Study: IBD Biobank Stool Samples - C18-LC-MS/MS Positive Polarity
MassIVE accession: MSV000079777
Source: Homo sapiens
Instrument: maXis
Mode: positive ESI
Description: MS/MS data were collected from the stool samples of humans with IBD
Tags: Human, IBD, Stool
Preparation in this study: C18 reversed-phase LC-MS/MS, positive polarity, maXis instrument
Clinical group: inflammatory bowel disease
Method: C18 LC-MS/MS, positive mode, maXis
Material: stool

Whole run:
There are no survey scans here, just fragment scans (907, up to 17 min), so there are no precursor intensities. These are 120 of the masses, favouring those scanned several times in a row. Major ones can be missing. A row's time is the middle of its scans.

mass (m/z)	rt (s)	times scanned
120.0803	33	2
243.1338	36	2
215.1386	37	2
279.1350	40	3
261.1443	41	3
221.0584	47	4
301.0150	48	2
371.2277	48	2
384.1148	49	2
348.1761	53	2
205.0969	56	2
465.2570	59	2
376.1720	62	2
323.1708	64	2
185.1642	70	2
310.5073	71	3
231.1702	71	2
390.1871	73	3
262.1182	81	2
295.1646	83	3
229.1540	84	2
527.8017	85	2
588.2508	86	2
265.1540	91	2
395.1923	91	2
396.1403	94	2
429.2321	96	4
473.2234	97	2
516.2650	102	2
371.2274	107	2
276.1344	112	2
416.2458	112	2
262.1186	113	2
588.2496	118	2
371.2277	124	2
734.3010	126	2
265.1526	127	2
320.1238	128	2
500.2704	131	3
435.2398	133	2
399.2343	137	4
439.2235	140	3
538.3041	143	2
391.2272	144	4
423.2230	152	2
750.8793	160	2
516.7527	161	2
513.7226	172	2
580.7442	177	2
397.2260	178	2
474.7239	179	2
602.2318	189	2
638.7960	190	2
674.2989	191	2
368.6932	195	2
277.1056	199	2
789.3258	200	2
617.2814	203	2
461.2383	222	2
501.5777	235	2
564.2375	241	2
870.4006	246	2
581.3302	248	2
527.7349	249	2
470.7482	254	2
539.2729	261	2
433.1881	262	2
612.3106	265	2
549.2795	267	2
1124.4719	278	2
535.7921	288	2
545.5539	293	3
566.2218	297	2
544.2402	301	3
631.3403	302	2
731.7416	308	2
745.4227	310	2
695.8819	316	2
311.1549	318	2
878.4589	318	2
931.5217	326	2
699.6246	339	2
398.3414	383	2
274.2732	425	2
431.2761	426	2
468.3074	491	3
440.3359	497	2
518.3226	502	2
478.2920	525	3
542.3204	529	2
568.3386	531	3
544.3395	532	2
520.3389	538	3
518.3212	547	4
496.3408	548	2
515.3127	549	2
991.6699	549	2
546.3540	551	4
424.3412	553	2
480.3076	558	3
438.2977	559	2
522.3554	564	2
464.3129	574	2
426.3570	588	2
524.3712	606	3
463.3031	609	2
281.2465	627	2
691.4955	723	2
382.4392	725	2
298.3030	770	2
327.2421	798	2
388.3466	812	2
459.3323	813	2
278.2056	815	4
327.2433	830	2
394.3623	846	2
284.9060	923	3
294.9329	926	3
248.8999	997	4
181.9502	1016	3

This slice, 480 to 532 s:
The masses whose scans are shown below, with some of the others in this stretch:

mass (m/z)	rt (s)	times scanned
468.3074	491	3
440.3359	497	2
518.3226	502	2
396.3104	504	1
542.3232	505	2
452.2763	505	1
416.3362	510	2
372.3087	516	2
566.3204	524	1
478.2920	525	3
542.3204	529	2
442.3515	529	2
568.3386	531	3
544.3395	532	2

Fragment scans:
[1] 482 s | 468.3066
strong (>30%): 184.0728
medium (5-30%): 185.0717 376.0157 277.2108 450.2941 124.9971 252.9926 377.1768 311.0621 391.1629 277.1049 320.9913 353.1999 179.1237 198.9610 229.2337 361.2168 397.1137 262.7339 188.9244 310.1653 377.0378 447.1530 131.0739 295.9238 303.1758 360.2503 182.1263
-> Best ion formula, uncertain: C22H47NO7P+. Some main peaks are unassigned, so the spectrum may be mixed.

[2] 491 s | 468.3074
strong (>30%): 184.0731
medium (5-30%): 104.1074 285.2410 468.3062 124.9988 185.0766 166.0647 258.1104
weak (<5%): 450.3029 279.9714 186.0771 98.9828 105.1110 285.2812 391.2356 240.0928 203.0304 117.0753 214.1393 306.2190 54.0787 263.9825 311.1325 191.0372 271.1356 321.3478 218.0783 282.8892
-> Lipid: LPC 14:0 (C22H46NO7P, [M+H]+).
Peaks: 104.1074 = C5H14NO+ | 124.9988 = C2H6O4P+ | 166.0647 = C12H8N+ | 184.0731 = C5H15NO4P+ | 258.1104 = C8H21NO6P+ | 285.2410 = C17H33O3+ | 468.3062 = C22H47NO7P+ precursor

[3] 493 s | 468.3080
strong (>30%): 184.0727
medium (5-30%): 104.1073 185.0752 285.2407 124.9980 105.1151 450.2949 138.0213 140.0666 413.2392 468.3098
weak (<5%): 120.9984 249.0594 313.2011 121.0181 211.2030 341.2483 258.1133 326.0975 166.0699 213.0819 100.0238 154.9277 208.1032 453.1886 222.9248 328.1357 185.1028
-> Lipid: LPC 14:0 (C22H46NO7P, [M+H]+).
Peaks: 104.1073 = C5H14NO+ | 184.0727 = C5H15NO4P+ | 285.2407 = C17H33O3+ | 450.2949 = C22H45NO6P+ (loss of H2O) | 468.3098 = C22H47NO7P+ precursor

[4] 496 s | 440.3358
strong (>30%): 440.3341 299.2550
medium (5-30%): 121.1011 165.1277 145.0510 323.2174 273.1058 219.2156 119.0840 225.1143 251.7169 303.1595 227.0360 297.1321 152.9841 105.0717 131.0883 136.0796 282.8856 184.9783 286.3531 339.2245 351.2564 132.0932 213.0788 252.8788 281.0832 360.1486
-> Best ion formula, uncertain: C25H46NO5+. Some main peaks are unassigned, so the spectrum may be mixed.

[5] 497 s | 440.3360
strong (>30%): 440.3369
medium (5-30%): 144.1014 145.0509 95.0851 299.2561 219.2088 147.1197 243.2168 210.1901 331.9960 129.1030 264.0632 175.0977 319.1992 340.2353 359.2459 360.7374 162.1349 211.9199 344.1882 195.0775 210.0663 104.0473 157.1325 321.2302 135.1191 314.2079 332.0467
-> Best ion formula, uncertain: C25H46NO5+.

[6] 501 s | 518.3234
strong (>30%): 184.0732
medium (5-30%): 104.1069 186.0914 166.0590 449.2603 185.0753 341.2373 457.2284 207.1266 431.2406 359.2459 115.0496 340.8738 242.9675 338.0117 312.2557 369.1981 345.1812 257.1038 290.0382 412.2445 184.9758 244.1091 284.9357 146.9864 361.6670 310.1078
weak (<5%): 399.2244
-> A weak lead: LPC 18:3, C26H48NO7P, [M+H]+. Confidence 0.58.
Peaks: 104.1069 = C5H14NO+ | 184.0732 = C5H15NO4P+ | 186.0914 = C12H12NO+ | 244.1091 = C11H19NO3P+ | 345.1812 = C17H30O5P+ | 412.2445 = C18H39NO7P+

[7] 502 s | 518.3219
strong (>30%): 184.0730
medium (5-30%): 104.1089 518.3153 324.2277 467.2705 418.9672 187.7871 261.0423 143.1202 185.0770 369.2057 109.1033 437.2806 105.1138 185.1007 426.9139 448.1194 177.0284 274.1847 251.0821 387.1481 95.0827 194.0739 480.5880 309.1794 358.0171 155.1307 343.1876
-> Best ion formula, uncertain: C26H49NO7P+.

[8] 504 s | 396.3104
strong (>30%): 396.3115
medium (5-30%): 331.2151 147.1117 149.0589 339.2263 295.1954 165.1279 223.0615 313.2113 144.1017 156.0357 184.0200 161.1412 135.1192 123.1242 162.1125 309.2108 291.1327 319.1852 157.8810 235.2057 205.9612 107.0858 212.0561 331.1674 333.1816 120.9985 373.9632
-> Best ion formula, uncertain: C23H42NO4+. Some main peaks are unassigned, so the spectrum may be mixed.

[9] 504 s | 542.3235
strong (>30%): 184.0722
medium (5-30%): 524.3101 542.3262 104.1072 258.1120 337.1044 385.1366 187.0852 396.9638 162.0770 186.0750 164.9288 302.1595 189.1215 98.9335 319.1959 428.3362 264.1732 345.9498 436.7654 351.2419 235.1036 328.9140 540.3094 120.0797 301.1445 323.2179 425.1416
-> Lipid: LPC 20:5 (C28H48NO7P, [M+H]+). Double-bond position and branching are not determined.
Peaks: 104.1072 = C5H14NO+ | 184.0722 = C5H15NO4P+ | 258.1120 = C15H16NO3+ | 524.3101 = C28H47NO6P+ (loss of H2O) | 542.3262 = C28H49NO7P+ precursor

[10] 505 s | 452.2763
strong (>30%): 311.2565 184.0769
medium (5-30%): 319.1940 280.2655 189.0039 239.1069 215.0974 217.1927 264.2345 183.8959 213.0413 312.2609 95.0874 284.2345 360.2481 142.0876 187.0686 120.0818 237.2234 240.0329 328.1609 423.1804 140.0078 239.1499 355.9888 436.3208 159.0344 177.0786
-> Best ion formula, uncertain: C21H43NO7P+.

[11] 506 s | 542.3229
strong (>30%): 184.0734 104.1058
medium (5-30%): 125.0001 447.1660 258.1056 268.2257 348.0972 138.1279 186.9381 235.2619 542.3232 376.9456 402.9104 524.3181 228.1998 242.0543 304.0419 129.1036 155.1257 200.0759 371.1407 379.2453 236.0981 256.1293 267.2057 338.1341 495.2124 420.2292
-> LPC 20:5, C28H48NO7P, [M+H]+; lysophosphatidylcholine by its class-specific fragments.
Peaks: 104.1058 = C5H14NO+ | 125.0001 = C2H6O4P+ | 138.1279 = C9H16N+ | 184.0734 = C5H15NO4P+ | 256.1293 = C9H23NO5P+ | 267.2057 = C13H32O3P+ | 268.2257 = C16H30NO2+ | 338.1341 = C13H25NO7P+ | 542.3232 = C28H49NO7P+ precursor

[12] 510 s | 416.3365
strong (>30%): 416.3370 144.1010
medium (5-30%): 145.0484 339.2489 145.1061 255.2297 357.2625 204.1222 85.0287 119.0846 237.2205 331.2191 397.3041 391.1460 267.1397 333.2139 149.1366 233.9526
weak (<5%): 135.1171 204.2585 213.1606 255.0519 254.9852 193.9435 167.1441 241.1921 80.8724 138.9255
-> Best ion formula, uncertain: C23H46NO5+.

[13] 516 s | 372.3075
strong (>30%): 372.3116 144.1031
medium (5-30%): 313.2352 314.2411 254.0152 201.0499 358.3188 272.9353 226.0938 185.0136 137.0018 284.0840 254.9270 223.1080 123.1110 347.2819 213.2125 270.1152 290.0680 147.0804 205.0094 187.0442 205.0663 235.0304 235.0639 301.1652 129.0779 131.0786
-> Best ion formula, uncertain: C21H42NO4+. A better scan would help confirm this.

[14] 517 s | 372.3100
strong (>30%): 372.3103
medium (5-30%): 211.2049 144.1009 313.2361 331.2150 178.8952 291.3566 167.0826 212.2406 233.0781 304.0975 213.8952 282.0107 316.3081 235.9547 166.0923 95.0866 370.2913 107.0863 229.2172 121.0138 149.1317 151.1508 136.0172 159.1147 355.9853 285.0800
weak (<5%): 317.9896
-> Best ion formula, uncertain: C21H42NO4+.

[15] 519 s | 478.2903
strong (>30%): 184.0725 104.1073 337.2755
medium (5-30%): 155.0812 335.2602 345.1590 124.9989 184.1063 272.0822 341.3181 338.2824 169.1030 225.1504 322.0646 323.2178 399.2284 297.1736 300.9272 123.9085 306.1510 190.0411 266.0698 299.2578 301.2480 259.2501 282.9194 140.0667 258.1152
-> Best ion formula, uncertain: C23H45NO7P+.

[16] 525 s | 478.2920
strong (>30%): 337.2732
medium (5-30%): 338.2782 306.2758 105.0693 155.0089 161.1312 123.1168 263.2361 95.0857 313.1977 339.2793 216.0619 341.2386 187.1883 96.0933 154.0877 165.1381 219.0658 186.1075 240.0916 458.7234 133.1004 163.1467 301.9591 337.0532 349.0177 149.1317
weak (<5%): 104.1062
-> lysophosphatidylethanolamine; LPE 18:2; C23H44NO7P; [M+H]+.
Peaks: 95.0857 = C7H11+ | 105.0693 = C8H9+ | 123.1168 = C9H15+ | 133.1004 = C10H13+ | 149.1317 = C11H17+ | 155.0089 = C3H8O5P+ | 161.1312 = C12H17+ | 163.1467 = C12H19+ | 216.0619 = C5H15NO6P+ | 219.0658 = C12H11O4+ | 263.2361 = C18H31O+ | 306.2758 = C20H36NO+ | 337.2732 = C21H37O3+

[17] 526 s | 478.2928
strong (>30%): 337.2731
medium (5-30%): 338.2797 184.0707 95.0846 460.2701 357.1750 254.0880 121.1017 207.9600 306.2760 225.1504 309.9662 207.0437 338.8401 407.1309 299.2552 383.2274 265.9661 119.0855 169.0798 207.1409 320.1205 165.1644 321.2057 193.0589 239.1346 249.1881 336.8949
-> Best ion formula, uncertain: C23H45NO7P+.

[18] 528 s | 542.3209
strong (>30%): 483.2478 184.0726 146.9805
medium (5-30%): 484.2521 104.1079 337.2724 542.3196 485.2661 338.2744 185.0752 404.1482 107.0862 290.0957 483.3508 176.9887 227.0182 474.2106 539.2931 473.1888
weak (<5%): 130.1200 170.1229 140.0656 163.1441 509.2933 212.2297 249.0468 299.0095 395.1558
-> Likely the lipid LPC 18:2 (C26H50NO7P, [M+Na]+). Confidence 0.74.
Peaks: 107.0862 = C8H11+ | 146.9805 = C2H5NaO4P+ | 483.2478 = C23H41NaO7P+ (loss of C3H9N) | 542.3196 = C26H50NNaO7P+ precursor

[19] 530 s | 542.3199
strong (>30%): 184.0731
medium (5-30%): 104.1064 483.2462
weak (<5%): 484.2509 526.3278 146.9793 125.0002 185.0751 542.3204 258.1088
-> Best ion formula, uncertain: C26H50NNaO7P+. Confidence 0.87.
Peaks: 104.1064 = C5H14NO+ | 483.2462 = C23H41NaO7P+ (loss of C3H9N) | 542.3204 = C26H50NNaO7P+ precursor

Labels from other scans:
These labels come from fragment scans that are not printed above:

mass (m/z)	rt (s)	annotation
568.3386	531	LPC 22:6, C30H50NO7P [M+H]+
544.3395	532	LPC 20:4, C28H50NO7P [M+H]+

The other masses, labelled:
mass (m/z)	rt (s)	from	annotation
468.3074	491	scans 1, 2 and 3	LPC 14:0, C22H46NO7P [M+H]+
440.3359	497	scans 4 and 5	tentatively C25H46NO5+ (the spectrum may be mixed)
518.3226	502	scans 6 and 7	tentatively LPC 18:3, C26H48NO7P [M+H]+
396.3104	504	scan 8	tentatively C23H42NO4+ (the spectrum may be mixed)
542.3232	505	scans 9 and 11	LPC 20:5, C28H48NO7P [M+H]+
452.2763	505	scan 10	tentatively C21H43NO7P+
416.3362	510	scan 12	tentatively C23H46NO5+
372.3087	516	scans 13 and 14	tentatively C21H42NO4+
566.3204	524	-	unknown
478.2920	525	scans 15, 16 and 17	LPE 18:2, C23H44NO7P [M+H]+
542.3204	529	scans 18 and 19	likely LPC 18:2, C26H50NO7P [M+Na]+
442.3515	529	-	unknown